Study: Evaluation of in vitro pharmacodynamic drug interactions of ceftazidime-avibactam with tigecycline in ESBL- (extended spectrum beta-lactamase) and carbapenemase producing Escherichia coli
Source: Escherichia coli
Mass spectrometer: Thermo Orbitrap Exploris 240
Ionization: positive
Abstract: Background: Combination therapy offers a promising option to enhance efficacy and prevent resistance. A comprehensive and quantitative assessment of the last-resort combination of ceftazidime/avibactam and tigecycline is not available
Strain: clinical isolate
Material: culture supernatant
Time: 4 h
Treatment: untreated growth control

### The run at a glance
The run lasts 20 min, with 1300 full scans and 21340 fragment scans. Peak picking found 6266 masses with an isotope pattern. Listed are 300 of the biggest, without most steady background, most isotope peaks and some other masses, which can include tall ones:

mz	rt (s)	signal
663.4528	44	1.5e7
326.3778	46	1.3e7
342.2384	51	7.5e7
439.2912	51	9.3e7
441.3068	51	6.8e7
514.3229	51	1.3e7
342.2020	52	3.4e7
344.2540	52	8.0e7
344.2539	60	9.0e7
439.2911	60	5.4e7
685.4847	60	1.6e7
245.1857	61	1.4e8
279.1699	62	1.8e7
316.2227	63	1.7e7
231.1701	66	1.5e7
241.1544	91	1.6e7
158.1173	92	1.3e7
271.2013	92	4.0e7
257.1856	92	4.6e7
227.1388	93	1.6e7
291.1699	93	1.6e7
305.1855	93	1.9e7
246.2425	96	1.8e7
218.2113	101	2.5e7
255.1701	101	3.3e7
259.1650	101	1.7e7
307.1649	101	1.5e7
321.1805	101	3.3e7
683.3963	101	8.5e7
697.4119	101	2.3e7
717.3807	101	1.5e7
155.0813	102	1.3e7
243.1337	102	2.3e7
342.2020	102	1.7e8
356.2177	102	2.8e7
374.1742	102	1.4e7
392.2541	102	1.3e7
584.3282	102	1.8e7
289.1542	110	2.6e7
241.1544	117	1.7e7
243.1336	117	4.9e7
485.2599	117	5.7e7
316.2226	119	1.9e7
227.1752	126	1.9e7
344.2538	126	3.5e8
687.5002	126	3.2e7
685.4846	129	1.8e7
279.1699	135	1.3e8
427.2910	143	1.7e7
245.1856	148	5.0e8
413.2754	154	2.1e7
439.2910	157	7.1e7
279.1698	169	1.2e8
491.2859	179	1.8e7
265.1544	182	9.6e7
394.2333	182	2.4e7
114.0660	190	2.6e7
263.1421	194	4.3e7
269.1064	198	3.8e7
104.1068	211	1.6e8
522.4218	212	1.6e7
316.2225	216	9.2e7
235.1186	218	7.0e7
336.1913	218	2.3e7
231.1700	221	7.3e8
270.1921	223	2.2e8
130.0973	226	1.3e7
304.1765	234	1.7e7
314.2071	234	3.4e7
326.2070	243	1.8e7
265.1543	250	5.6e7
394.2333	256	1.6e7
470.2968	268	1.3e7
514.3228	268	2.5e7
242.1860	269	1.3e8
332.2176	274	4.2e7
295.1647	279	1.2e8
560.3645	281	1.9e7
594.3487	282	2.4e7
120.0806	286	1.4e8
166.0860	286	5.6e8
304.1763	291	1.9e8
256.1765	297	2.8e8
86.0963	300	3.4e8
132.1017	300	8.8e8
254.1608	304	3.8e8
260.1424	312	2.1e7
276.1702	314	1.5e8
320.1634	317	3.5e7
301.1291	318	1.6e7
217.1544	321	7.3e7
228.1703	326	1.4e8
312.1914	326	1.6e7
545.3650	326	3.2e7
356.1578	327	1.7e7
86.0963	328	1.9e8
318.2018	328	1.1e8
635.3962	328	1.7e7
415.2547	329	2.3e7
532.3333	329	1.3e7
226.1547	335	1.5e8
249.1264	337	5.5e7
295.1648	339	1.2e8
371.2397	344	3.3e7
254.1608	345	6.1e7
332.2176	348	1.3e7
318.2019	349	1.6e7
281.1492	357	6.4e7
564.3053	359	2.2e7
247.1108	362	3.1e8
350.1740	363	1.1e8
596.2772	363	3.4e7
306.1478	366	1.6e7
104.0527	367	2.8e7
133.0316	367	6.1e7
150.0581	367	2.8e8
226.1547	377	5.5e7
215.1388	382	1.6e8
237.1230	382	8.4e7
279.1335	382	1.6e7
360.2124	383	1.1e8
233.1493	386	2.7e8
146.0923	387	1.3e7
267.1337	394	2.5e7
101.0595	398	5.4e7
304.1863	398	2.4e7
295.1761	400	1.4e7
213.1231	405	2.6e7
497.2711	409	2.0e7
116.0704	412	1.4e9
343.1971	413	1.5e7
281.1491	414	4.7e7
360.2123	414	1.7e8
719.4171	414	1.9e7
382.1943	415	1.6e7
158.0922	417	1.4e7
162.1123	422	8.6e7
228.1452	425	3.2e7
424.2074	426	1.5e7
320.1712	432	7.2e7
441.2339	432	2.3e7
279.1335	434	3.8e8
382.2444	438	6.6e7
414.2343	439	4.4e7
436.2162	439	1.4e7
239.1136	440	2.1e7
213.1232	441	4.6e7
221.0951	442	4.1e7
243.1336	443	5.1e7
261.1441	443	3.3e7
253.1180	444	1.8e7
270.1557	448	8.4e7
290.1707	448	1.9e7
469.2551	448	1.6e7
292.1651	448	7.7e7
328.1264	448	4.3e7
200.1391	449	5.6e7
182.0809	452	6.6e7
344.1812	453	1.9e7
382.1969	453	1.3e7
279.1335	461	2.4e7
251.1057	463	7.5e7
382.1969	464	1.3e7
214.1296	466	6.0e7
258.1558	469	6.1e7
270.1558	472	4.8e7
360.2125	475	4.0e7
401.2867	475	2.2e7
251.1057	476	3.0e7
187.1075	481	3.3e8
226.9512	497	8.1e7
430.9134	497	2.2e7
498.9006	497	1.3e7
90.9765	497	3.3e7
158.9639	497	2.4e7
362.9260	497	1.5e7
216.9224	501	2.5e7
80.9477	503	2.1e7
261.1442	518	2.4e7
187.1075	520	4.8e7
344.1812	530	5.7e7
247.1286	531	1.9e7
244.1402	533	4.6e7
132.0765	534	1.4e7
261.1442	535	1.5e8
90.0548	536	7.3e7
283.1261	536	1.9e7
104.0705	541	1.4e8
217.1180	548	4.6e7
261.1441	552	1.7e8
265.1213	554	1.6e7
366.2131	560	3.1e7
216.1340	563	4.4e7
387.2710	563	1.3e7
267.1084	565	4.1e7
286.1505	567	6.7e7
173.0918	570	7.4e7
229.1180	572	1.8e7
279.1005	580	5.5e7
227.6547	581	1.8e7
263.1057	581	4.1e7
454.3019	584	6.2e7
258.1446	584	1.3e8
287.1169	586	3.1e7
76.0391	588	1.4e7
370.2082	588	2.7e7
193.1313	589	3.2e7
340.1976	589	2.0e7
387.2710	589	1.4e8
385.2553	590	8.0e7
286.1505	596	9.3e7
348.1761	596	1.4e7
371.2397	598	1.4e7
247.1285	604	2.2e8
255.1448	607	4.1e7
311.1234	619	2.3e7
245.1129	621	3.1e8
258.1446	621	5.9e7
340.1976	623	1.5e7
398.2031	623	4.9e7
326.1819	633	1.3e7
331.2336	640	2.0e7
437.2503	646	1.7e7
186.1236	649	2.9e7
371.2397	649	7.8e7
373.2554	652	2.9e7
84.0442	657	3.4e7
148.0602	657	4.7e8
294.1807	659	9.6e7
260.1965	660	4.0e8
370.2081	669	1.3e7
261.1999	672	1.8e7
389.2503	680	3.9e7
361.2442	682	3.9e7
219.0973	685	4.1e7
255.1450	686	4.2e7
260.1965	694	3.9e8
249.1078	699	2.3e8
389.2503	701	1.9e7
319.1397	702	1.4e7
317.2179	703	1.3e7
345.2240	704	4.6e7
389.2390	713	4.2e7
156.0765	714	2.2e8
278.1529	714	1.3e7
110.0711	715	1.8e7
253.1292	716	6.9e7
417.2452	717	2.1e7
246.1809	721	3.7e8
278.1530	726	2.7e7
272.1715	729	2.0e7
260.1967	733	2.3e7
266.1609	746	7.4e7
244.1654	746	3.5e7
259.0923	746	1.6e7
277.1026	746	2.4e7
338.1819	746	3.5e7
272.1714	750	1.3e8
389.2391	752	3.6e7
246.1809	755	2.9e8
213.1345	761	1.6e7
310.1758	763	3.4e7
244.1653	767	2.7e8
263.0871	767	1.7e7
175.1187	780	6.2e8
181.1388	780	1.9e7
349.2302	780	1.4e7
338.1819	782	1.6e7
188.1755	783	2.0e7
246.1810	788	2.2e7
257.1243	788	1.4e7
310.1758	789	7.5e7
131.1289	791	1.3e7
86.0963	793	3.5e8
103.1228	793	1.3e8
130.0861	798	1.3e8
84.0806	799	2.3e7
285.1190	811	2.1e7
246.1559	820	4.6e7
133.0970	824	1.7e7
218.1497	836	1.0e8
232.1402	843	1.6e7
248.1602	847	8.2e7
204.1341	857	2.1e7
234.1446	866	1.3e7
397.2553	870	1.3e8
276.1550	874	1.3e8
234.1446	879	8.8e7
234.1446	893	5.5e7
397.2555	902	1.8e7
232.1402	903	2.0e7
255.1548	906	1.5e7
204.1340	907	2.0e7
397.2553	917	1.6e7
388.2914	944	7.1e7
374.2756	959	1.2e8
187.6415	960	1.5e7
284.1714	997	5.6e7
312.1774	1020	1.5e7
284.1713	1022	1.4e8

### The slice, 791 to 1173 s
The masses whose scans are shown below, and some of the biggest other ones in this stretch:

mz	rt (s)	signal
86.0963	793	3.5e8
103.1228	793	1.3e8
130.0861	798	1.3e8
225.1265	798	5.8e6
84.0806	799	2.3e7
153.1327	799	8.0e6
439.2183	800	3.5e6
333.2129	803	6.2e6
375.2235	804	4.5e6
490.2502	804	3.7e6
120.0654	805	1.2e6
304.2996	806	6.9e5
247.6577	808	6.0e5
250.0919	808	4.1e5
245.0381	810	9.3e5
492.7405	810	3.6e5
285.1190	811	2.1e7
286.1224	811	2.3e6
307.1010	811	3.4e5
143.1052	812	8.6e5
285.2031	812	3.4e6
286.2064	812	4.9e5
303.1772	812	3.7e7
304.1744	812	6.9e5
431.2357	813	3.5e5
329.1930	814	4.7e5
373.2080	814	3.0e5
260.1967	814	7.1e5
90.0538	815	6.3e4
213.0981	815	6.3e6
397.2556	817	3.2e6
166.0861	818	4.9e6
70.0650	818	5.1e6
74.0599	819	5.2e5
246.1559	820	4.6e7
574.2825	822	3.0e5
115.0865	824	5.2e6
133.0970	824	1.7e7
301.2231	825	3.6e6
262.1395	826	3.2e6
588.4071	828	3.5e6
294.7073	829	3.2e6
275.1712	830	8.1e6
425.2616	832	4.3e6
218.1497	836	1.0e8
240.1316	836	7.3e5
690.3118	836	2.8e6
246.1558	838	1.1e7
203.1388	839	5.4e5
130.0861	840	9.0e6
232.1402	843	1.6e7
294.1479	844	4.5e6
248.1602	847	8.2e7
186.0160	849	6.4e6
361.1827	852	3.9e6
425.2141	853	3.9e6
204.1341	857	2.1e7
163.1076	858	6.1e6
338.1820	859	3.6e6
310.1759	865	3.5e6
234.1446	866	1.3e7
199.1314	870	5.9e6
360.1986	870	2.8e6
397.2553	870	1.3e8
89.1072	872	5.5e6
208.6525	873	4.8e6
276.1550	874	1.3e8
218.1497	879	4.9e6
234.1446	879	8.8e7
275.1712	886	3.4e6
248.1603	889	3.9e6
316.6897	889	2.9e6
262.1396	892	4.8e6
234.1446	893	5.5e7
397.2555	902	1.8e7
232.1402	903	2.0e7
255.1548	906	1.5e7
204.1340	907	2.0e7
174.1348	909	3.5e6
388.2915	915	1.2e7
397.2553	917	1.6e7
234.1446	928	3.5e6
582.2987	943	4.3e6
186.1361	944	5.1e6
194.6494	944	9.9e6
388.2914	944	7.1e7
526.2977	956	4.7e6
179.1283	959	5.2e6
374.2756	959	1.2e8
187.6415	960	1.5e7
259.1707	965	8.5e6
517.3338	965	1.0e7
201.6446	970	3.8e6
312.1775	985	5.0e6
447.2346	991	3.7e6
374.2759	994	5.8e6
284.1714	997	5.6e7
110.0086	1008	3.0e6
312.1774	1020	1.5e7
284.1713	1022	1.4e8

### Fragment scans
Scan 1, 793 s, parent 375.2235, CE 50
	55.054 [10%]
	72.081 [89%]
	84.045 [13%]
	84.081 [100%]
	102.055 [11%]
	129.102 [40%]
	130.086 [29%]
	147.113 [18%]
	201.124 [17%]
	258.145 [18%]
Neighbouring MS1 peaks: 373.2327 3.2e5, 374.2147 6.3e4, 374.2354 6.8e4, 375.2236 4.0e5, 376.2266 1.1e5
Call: Tentatively glutamylvalyllysine, CC(C)C(NC(=O)C(N)CCC(=O)O)C(=O)NC(CCCCN)C(=O)O or a related isomer (C16H30N4O6, [M+H]+). (p = 0.52). Likely class: Polypeptides.
Chance of each structure for C16H30N4O6 [M+H]+: glutamylvalyllysine, CC(C)C(NC(=O)C(N)CCC(=O)O)C(=O)NC(CCCCN)C(=O)O: 34% | something else: 66%
Assigned peaks: 55.054 C4H7+ | 72.081 C4H10N+ | 84.045 C4H6NO+ | 84.081 C5H10N+ | 102.055 C4H8NO2+ | 129.102 C6H13N2O+ | 130.086 C6H12NO2+ | 147.113 C6H15N2O2+ | 258.145 C11H20N3O4+

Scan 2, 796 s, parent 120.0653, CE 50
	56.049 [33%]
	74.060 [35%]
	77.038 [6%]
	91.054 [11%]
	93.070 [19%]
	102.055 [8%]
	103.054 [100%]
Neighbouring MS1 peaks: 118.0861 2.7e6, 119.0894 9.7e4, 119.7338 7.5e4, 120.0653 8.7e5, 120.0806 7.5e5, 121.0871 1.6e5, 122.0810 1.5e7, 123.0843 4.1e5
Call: Composition C4H10NO3+; not identified further.

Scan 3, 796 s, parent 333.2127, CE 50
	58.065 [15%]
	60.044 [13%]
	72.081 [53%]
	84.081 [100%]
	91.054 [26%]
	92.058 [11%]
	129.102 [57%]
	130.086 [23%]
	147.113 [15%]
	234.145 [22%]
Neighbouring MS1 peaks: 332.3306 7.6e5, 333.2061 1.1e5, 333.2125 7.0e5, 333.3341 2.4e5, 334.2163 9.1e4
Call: Tentatively valylseryllysine, CC(C)C(N)C(=O)NC(CO)C(=O)NC(CCCCN)C(=O)O or a related isomer (C14H28N4O5, [M+H]+). (p = 0.60). Likely class: Polypeptides.
Assigned peaks: 58.065 C3H8N+ | 60.044 C2H6NO+ | 72.081 C4H10N+ | 84.081 C5H10N+ | 91.054 C7H7+ | 129.102 C6H13N2O+ | 130.086 C6H12NO2+ | 147.113 C6H15N2O2+ | 234.145 C9H20N3O4+

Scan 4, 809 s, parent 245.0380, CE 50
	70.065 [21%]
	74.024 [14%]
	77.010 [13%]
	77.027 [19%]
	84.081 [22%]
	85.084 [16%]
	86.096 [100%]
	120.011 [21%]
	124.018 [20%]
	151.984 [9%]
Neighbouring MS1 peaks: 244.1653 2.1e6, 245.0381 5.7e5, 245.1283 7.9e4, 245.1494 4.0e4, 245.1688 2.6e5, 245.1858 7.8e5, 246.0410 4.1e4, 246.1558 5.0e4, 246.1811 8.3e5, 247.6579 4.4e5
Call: By mass alone: 74.024 C2H4NO2+. The spectrum may be mixed.

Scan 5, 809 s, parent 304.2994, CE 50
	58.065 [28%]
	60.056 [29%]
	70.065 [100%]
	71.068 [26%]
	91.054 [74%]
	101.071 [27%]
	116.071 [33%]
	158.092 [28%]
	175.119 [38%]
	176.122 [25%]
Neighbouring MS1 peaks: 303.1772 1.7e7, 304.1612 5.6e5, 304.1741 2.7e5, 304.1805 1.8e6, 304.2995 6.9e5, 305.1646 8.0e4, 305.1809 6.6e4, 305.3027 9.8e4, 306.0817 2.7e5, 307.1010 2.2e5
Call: Likely Benzododecinium, CCCCCCCCCCCC[N+](C)(C)Cc1ccccc1 or a close isomer (C21H38N, [M]+). Much of the strong signal is not assigned to this ion. The spectrum may be mixed.

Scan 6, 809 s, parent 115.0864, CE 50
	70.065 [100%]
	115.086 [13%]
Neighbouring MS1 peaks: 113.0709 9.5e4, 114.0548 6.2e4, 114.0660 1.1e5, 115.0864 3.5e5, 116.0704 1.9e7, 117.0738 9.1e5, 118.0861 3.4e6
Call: Composition C5H11N2O+; not identified further. (p = 0.98). Likely class: Carboxylic acids and derivatives. A better scan would help confirm this.
Assigned peaks: 70.065 C4H8N+ | 115.086 C5H11N2O+ (precursor)

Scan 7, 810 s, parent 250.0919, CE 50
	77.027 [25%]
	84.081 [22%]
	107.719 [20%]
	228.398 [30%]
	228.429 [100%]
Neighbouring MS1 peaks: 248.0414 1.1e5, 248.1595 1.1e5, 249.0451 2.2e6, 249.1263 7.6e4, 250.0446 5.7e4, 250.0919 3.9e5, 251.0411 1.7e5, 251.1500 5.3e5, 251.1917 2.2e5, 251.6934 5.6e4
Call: Best ion formula, uncertain: C9H16NO7+. A better scan would help confirm this. Much of the strong signal is not assigned to this ion.

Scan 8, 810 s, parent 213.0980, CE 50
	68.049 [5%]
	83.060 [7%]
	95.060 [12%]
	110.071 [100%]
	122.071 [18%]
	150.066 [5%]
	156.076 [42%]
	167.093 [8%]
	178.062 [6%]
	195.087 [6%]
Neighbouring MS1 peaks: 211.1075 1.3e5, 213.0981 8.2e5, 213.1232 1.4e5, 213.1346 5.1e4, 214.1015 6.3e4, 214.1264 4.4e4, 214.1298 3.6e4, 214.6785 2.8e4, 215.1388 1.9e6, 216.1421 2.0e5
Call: Likely Gly-his, NCC(=O)NC(Cc1cnc[nH]1)C(=O)O or a close isomer (C8H12N4O3, [M+H]+). (p = 0.76). Likely class: Carboxylic acids and derivatives.
Assigned peaks: 68.049 C4H6N+ | 83.060 C4H7N2+ | 95.060 C5H7N2+ | 110.071 C5H8N3+ | 122.071 C6H8N3+ | 150.066 C7H8N3O+ | 156.076 C6H10N3O2+ | 167.093 C7H11N4O+ | 178.062 C8H8N3O2+ | 195.087 C8H11N4O2+

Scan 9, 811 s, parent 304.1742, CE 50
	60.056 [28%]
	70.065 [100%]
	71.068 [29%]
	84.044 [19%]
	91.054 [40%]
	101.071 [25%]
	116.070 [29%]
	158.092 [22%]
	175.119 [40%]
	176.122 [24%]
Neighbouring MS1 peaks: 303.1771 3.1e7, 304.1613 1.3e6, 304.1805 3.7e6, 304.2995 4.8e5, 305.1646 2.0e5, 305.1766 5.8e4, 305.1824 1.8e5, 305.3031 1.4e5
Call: By mass alone: 158.092 C6H12N3O2+, 116.070 C5H10NO2+, 101.071 C4H9N2O+, 91.054 C7H7+, 84.044 C4H6NO+, 70.065 C4H8N+. The spectrum may be mixed.

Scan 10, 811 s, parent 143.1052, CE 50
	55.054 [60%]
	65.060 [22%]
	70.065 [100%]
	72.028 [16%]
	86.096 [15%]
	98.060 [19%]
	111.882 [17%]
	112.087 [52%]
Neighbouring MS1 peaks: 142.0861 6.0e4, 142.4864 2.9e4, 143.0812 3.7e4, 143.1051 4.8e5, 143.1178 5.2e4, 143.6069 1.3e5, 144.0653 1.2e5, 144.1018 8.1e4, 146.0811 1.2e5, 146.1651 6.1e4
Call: By mass alone: 112.087 C5H10N3+, 98.060 C5H8NO+, 70.065 C4H8N+, 55.054 C4H7+.

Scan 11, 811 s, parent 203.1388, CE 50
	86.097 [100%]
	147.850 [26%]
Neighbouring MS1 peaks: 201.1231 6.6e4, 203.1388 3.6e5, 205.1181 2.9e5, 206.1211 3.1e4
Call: Ion C9H19N2O3+, likely [M+H]+ of C9H18N2O3; structure open. (p = 0.93). Likely class: Carboxylic acids and derivatives. A better scan would help confirm this.
Chance of each structure for C9H18N2O3 [M+H]+: Ala-Ile, CCC(C)C(NC(=O)C(C)N)C(=O)O: 22% | Ala-Leu, CC(C)CC(NC(=O)C(C)N)C(=O)O: 4% | something else: 74%
Assigned peaks: 86.097 C5H12N+

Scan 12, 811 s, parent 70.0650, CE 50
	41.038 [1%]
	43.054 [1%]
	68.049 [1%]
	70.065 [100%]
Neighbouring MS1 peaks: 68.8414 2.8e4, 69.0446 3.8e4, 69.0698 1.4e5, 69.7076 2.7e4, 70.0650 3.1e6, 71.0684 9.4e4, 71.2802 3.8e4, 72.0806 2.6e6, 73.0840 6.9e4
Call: Composition C4H8N+; not identified further. May be an in-source fragment. (p = 0.99).
Assigned peaks: 41.038 C3H5+ | 43.054 C3H7+ | 70.065 C4H8N+ (precursor)

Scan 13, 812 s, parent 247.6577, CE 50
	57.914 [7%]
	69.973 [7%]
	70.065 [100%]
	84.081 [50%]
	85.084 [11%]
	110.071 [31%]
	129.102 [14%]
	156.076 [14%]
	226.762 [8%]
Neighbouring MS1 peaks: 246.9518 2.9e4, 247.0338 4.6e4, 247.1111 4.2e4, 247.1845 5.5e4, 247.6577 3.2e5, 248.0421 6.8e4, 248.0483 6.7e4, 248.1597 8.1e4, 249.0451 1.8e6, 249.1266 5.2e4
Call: Unknown.

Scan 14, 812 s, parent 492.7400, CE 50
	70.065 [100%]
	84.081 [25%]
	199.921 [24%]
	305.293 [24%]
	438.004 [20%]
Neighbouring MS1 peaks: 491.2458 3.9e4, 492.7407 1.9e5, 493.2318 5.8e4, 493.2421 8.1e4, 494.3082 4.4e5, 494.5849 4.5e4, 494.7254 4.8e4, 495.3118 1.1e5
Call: By mass alone: 84.081 C5H10N+, 70.065 C4H8N+.

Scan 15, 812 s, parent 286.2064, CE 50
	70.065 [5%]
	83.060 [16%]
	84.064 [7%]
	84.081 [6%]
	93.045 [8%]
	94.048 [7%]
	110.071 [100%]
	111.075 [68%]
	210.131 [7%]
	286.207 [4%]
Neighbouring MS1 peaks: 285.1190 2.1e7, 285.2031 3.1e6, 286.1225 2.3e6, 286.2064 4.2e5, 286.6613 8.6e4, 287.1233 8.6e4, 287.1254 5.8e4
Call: By mass alone: 110.071 C5H8N3+, 84.081 C5H10N+, 83.060 C4H7N2+. The spectrum may be mixed.

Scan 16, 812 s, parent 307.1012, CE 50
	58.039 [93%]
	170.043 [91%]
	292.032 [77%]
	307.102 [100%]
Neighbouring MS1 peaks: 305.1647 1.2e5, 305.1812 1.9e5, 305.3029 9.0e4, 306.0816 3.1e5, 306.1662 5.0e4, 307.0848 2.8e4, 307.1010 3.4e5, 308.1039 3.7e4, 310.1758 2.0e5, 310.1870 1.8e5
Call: Ion C11H16N4NaO5+, likely [M+Na]+ of C11H16N4O5; structure open. (p = 0.92). Likely class: Carboxylic acids and derivatives. A better scan would help confirm this.
Chance of each structure for C11H16N4O5 [M+Na]+: gamma-Glu-His, NC(CCC(=O)NC(Cc1cnc[nH]1)C(=O)O)C(=O)O: 9% | Histidylglutamic acid, NC(Cc1c[nH]cn1)C(=O)NC(CCC(=O)O)C(=O)O: 5% | something else: 86%
Assigned peaks: 170.043 C5H9NNaO4+ | 307.102 C11H16N4NaO5+ (precursor)

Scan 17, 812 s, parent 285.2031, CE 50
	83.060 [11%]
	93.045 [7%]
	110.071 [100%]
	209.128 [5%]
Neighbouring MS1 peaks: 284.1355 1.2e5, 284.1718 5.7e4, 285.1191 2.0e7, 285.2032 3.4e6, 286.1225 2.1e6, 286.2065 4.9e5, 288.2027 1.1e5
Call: Candidate ion formulas, none certain: C12H25N6O2+ 0.80. If right, neutral C12H24N6O2, [M+H]+. Assuming C12H25N6O2+: fragments: 110.071 C5H8N3+, 93.045 C5H5N2+, 83.060 C4H7N2+. The spectrum may be mixed.

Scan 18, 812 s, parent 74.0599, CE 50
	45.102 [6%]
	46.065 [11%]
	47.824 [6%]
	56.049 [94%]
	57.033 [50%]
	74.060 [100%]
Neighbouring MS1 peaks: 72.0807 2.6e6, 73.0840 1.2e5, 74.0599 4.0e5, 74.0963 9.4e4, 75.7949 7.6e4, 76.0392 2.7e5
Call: Ion C3H8NO+, likely [M+H]+ of C3H7NO; structure open. (p = 0.89).
Chance of each structure for C3H7NO [M+H]+: Aminoacetone, CC(=O)CN: 39% | Propanamide, CCC(N)=O: 9% | 2-aminoprop-2-en-1-ol, C=C(N)CO: 3% | something else: 49%
Assigned peaks: 46.065 C2H8N+ | 56.049 C3H6N+ | 57.033 C3H5O+ | 74.060 C3H8NO+ (precursor)

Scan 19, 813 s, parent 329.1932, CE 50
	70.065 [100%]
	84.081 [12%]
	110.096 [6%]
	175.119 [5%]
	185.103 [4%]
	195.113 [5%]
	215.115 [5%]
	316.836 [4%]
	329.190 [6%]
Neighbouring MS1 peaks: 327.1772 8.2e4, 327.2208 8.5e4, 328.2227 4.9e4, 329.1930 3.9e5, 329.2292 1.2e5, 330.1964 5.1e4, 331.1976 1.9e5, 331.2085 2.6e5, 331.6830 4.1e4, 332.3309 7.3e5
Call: Tentatively Pro-Arg-Gly, NC(N)=NCCCC(NC(=O)C1CCCN1)C(=O)NCC(=O)O or a related isomer (C13H24N6O4, [M+H]+). (p = 0.68). Likely class: Polypeptides.
Assigned peaks: 70.065 C4H8N+ | 84.081 C5H10N+ | 110.096 C7H12N+ | 175.119 C6H15N4O2+ | 185.103 C7H13N4O2+ | 195.113 C10H15N2O2+ | 215.115 C8H15N4O3+ | 329.190 C13H25N6O4+ (precursor)

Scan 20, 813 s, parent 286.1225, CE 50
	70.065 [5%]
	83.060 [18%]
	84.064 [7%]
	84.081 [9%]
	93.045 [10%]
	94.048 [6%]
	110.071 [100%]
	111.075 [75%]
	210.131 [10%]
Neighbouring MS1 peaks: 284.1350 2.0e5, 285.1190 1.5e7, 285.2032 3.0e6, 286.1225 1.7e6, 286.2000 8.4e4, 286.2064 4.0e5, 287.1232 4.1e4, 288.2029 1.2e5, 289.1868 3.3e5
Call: Ion C11H17N4O5+, likely [M+H]+ of C11H16N4O5; structure open. The selected precursor is its M+1 isotope peak. (p = 0.92)

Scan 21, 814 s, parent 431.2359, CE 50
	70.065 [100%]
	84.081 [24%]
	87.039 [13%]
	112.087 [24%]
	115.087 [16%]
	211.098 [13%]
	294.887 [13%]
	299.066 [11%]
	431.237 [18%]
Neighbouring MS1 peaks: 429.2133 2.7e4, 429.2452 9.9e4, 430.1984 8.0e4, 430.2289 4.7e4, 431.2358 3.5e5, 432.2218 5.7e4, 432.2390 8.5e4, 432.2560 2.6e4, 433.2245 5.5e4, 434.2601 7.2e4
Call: By mass alone: 115.087 C5H11N2O+, 112.087 C5H10N3+, 84.081 C5H10N+, 70.065 C4H8N+.

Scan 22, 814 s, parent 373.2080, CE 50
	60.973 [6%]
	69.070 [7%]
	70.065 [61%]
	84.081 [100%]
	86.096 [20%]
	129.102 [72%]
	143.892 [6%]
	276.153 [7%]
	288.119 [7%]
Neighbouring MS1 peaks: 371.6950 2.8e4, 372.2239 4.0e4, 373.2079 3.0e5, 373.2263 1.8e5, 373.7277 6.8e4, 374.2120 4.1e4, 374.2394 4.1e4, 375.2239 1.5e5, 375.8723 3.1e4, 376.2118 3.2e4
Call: Best ion formula, uncertain: C16H29N4O6+. (p = 0.85).
Assigned peaks: 69.070 C5H9+ | 70.065 C4H8N+ | 84.081 C5H10N+ | 86.096 C5H12N+ | 129.102 C6H13N2O+ | 288.119 C11H18N3O6+

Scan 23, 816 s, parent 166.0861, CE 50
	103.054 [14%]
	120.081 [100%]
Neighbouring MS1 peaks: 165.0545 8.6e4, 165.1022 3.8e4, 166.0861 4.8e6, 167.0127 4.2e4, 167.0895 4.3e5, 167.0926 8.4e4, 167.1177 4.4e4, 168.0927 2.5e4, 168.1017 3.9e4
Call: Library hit: Phenylalanine; C9H11NO2; [M+H]+; C(=O)(O)C(N)Cc1ccccc1.
Assigned peaks: 103.054 C8H7+ | 120.081 C8H10N+

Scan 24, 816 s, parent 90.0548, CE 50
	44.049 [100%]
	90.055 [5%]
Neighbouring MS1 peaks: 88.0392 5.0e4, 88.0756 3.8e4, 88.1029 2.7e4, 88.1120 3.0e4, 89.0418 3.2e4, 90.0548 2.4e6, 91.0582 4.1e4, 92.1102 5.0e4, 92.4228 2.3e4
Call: Composition C3H8NO2+; not identified further. (p = 1.00).
Chance of each structure for C3H7NO2 [M+H]+: Alanine, CC(N)C(=O)O: 5% | beta-Alanine, NCCC(=O)O: 4% | Sarcosine, CNCC(=O)O: 4% | something else: 87%
Assigned peaks: 44.049 C2H6N+ | 90.055 C3H8NO2+ (precursor)

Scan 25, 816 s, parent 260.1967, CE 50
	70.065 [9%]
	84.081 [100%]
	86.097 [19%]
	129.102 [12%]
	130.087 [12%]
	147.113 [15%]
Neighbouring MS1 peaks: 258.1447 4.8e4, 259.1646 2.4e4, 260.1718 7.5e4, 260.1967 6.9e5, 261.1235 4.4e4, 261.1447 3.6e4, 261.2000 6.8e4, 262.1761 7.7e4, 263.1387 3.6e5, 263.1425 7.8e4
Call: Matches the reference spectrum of H-Lys-Leu-OH. Formula C12H25N3O3, ion [M+H]+, structure CC(C)CC(NC(=O)C(N)CCCCN)C(=O)O. The spectrum does not separate it from Lysyl-Isoleucine (CCC(C)C(NC(=O)C(N)CCCCN)C(=O)O).
Assigned peaks: 84.081 C5H10N+ | 86.097 C5H12N+ | 129.102 C6H13N2O+ | 130.087 C6H12NO2+ | 147.113 C6H15N2O2+

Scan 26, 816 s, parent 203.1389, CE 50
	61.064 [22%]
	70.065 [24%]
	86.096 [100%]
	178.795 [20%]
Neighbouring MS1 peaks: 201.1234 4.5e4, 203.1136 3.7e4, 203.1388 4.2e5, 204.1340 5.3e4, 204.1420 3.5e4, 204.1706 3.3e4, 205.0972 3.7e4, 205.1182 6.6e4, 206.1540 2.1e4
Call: Composition C9H19N2O3+; not identified further. (p = 0.99).
Chance of each structure for C9H18N2O3 [M+H]+: Leu-ala, CC(C)CC(N)C(=O)NC(C)C(=O)O: 7% | Ala-Ile, CCC(C)C(NC(=O)C(C)N)C(=O)O: 3% | something else: 90%
Assigned peaks: 61.064 C3H9O+ | 70.065 C4H8N+ | 86.096 C5H12N+

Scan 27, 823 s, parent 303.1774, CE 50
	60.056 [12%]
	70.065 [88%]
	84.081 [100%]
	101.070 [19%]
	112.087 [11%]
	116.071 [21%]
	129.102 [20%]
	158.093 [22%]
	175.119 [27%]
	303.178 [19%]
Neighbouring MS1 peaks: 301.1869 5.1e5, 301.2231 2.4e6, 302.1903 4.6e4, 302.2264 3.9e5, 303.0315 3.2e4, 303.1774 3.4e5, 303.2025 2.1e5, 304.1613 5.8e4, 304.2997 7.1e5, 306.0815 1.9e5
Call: Composition C11H23N6O4+; not identified further. (p = 0.99).
Assigned peaks: 70.065 C4H8N+ | 84.081 C5H10N+ | 101.070 C4H9N2O+ | 112.087 C5H10N3+ | 116.071 C5H10NO2+ | 129.102 C6H13N2O+ | 158.093 C6H12N3O2+ | 175.119 C6H15N4O2+ | 303.178 C11H23N6O4+ (precursor)

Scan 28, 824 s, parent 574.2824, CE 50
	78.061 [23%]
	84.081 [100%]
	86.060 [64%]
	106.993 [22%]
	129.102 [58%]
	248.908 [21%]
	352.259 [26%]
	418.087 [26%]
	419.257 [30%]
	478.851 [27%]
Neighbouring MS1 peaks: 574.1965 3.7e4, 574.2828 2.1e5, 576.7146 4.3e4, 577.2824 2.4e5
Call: By mass alone: 129.102 C6H13N2O+, 86.060 C4H8NO+, 84.081 C5H10N+.

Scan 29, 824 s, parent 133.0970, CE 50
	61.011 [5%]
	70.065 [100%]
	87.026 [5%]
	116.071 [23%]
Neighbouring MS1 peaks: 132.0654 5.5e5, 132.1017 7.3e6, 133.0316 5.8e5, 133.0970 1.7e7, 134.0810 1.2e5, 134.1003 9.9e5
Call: [M+H]+ of C5H12N2O2, probably Ornithine, NCCCC(N)C(=O)O. (p = 0.83).
Chance of each structure for C5H12N2O2 [M+H]+: Ornithine, NCCCC(N)C(=O)O: 83% | something else: 17%
Assigned peaks: 70.065 C4H8N+ | 116.071 C5H10NO2+

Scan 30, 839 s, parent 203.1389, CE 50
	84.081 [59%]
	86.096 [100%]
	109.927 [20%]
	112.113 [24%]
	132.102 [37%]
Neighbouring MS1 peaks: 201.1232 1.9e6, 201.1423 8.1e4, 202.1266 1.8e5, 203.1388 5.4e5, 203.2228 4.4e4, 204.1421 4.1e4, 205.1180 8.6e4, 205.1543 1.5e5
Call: Ion C9H19N2O3+, likely [M+H]+ of C9H18N2O3; structure open. (p = 0.80). Likely class: Carboxylic acids and derivatives.
Assigned peaks: 84.081 C5H10N+ | 86.096 C5H12N+ | 112.113 C7H14N+ | 132.102 C6H14NO2+

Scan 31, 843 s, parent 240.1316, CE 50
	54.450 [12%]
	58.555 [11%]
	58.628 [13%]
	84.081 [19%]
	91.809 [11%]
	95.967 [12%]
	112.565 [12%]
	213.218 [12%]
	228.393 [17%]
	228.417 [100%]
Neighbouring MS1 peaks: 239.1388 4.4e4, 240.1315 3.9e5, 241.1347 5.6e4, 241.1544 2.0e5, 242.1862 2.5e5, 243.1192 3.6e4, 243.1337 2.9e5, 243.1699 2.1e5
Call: Composition C9H19N3NaO3+; not identified further. This ion alone may not settle the call. Much of the strong signal is not assigned to this ion.

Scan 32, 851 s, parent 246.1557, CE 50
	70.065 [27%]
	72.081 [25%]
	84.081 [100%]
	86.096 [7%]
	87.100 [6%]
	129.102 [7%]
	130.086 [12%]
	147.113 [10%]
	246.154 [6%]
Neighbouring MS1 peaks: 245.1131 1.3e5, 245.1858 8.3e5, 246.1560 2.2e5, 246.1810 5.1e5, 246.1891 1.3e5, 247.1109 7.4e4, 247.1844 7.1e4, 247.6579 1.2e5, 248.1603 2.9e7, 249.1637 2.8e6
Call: Ion C9H20N5O3+, likely [M+H]+ of C9H19N5O3; structure open. (p = 0.90) Likely class: Carboxylic acids and derivatives. The spectrum may be mixed.
Assigned peaks: 70.065 C4H8N+ | 72.081 C4H10N+ | 84.081 C5H10N+ | 86.096 C5H12N+ | 129.102 C6H13N2O+ | 130.086 C6H12NO2+ | 147.113 C6H15N2O2+ | 246.154 C9H20N5O3+ (precursor)

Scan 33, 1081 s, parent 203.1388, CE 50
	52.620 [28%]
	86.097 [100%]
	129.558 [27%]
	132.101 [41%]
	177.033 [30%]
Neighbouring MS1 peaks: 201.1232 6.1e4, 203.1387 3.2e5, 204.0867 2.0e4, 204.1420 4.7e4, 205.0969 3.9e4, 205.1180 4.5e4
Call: Ion C9H19N2O3+, likely [M+H]+ of C9H18N2O3; structure open. (p = 0.74). Likely class: Carboxylic acids and derivatives.
Chance of each structure for C9H18N2O3 [M+H]+: Ala-Ile, CCC(C)C(NC(=O)C(C)N)C(=O)O: 15% | Ala-Leu, CC(C)CC(NC(=O)C(C)N)C(=O)O: 9% | H-Beta-Ala-Leu-OH, CC(C)CC(NC(=O)CCN)C(=O)O: 7% | something else: 69%
Assigned peaks: 86.097 C5H12N+ | 132.101 C6H14NO2+

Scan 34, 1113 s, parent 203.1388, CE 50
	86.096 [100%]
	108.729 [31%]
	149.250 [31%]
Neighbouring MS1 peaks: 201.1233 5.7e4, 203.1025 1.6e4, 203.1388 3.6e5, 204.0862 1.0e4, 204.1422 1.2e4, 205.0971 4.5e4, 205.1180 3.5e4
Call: Ion C9H19N2O3+, likely [M+H]+ of C9H18N2O3; structure open. (p = 0.76). Likely class: Carboxylic acids and derivatives. A better scan would help confirm this.
Chance of each structure for C9H18N2O3 [M+H]+: Ala-Leu, CC(C)CC(NC(=O)C(C)N)C(=O)O: 33% | Leu-ala, CC(C)CC(N)C(=O)NC(C)C(=O)O: 5% | Ala-Ile, CCC(C)C(NC(=O)C(C)N)C(=O)O: 5% | something else: 57%
Assigned peaks: 86.096 C5H12N+

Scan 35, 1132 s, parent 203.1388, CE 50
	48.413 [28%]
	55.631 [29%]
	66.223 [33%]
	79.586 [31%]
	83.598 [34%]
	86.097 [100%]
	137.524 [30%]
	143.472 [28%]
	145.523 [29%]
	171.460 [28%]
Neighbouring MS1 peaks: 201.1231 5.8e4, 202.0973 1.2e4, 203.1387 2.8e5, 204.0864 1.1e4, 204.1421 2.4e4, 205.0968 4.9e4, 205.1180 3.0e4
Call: Composition C9H19N2O3+; not identified further. A better scan would help confirm this. Much of the strong signal is not assigned to this ion.

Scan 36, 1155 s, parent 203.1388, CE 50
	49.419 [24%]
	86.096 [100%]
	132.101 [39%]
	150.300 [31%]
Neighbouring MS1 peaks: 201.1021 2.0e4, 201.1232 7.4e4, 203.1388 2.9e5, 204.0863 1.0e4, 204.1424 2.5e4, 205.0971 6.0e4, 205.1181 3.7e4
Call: Ion C9H19N2O3+, likely [M+H]+ of C9H18N2O3; structure open. (p = 0.98). Likely class: Carboxylic acids and derivatives.
Chance of each structure for C9H18N2O3 [M+H]+: Ala-Leu, CC(C)CC(NC(=O)C(C)N)C(=O)O: 39% | Ala-Ile, CCC(C)C(NC(=O)C(C)N)C(=O)O: 10% | something else: 51%
Assigned peaks: 86.096 C5H12N+ | 132.101 C6H14NO2+

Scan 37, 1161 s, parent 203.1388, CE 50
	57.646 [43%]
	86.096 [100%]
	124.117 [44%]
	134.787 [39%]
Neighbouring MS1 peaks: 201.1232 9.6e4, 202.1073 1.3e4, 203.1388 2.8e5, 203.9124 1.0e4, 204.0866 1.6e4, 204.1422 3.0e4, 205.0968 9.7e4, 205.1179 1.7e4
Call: Composition C9H19N2O3+; not identified further. A better scan would help confirm this. Much of the strong signal is not assigned to this ion.

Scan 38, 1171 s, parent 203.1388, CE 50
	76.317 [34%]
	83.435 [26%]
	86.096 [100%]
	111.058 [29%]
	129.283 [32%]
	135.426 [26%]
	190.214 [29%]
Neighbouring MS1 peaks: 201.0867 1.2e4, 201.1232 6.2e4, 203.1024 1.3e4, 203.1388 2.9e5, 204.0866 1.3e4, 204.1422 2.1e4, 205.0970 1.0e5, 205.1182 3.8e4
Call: Composition C9H19N2O3+; not identified further. Much of the strong signal is not assigned to this ion.

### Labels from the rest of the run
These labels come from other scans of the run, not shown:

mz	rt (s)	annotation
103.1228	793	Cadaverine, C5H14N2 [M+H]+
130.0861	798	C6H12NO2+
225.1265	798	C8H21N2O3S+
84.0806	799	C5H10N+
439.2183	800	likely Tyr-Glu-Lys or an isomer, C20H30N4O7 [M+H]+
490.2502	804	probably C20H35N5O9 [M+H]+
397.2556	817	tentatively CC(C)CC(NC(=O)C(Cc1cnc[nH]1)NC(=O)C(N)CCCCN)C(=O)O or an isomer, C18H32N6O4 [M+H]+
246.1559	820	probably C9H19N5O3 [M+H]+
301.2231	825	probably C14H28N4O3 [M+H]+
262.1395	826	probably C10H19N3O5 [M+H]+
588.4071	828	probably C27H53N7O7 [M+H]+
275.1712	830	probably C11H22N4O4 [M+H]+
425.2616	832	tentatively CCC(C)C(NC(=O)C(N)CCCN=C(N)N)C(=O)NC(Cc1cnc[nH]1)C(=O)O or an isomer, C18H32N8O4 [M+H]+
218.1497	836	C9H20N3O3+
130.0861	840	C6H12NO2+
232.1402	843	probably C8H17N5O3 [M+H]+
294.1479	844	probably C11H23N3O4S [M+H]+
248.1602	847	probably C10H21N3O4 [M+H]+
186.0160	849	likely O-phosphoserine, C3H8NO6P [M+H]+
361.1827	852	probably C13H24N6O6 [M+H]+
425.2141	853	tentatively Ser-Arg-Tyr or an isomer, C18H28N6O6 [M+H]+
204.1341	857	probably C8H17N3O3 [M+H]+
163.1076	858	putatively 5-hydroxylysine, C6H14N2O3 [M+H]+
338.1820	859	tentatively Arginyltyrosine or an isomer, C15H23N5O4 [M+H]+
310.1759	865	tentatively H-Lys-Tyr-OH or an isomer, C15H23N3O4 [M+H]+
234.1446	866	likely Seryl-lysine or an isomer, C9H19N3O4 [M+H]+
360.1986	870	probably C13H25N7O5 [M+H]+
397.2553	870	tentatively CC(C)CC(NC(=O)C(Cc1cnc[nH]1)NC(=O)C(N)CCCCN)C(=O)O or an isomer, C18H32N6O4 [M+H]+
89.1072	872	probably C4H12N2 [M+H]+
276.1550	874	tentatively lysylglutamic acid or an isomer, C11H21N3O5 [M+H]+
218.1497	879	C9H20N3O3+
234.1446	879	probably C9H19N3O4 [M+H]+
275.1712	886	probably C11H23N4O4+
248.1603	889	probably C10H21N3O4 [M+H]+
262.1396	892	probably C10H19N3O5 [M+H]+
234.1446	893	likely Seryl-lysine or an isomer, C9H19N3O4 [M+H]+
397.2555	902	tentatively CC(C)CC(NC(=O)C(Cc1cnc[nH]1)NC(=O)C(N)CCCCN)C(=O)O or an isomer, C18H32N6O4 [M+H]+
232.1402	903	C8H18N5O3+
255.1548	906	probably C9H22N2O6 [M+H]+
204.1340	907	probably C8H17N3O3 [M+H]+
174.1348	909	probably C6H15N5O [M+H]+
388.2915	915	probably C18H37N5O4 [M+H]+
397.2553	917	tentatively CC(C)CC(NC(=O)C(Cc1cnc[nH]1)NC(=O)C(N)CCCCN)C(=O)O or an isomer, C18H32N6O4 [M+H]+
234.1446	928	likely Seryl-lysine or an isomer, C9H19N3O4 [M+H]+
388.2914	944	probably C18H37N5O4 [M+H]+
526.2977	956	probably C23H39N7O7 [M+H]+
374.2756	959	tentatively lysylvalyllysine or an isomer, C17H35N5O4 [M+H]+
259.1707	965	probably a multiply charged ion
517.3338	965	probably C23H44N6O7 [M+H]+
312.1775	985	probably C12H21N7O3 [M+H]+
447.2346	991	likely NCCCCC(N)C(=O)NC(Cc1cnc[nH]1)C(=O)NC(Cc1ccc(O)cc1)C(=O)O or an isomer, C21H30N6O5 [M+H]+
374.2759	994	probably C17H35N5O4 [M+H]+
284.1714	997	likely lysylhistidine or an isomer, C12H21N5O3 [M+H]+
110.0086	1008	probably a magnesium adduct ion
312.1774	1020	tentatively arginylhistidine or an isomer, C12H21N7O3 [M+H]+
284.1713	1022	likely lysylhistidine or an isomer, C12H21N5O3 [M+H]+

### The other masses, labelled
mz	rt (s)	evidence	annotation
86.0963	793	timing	probably [M+H-NH3]+ of the molecule that gives 103.1228 (Cadaverine)
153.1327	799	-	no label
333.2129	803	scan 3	tentatively valylseryllysine or an isomer, C14H28N4O5 [M+H]+
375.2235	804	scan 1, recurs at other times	tentatively glutamylvalyllysine or an isomer, C16H30N4O6 [M+H]+ (perhaps background, or a peak's tail)
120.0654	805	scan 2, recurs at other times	probably C4H10NO3+ (perhaps background, or a peak's tail)
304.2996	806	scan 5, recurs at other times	likely Benzododecinium or an isomer, C21H38N [M]+ (the spectrum may be mixed), usually a lab contaminant (perhaps background, or a peak's tail)
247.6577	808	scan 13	no label
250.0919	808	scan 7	tentatively C9H16NO7+ (the spectrum may be mixed)
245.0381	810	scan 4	no label
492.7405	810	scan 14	no label
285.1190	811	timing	probably [M+H]+ of the molecule that gives 307.1010 (C11H16N4O5)
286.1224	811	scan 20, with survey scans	probably an isotope peak of 285.1190
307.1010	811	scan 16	probably C11H16N4O5 [M+Na]+
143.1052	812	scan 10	no label
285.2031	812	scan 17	no label
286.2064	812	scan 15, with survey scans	probably an isotope peak of 285.2031
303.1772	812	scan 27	C11H23N6O4+
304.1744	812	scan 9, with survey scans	probably an isotope peak of 303.1772
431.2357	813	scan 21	no label
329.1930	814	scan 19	tentatively Pro-Arg-Gly or an isomer, C13H24N6O4 [M+H]+
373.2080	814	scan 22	tentatively C16H29N4O6+
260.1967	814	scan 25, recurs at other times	putatively H-Lys-Leu-OH or an isomer, C12H25N3O3 [M+H]+ (perhaps background, or a peak's tail)
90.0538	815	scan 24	C3H8NO2+
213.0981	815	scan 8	likely Gly-his or an isomer, C8H12N4O3 [M+H]+
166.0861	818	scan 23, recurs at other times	putatively Phenylalanine, C9H11NO2 [M+H]+ (perhaps background, or a peak's tail)
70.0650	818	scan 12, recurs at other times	C4H8N+ (perhaps background, or a peak's tail)
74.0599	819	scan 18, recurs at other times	probably C3H7NO [M+H]+ (perhaps background, or a peak's tail)
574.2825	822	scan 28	no label
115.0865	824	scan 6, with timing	probably [M+H-H2O]+ of the molecule that gives 133.0970 (likely Ornithine)
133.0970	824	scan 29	likely Ornithine, C5H12N2O2 [M+H]+
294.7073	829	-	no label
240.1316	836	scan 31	probably C9H19N3NaO3+ (the spectrum may be mixed)
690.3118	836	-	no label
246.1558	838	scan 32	probably C9H19N5O3 [M+H]+ (the spectrum may be mixed)
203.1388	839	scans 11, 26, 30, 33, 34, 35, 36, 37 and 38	probably C9H18N2O3 [M+H]+
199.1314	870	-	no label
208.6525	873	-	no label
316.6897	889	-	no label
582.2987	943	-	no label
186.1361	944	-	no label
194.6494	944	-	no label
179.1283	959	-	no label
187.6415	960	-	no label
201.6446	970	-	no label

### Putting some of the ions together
- At 793 s, 2 masses probably come from one molecule, Cadaverine (C5H14N2): 103.1228 [M+H]+ and 86.0963 [M+H-NH3]+.
- At 811 s, 2 masses probably come from one molecule, C11H16N4O5: 307.1010 [M+Na]+ and 285.1190 [M+H]+.
- At 824 s, 2 masses probably come from one molecule, likely Ornithine (C5H12N2O2): 133.0970 [M+H]+ and 115.0865 [M+H-H2O]+.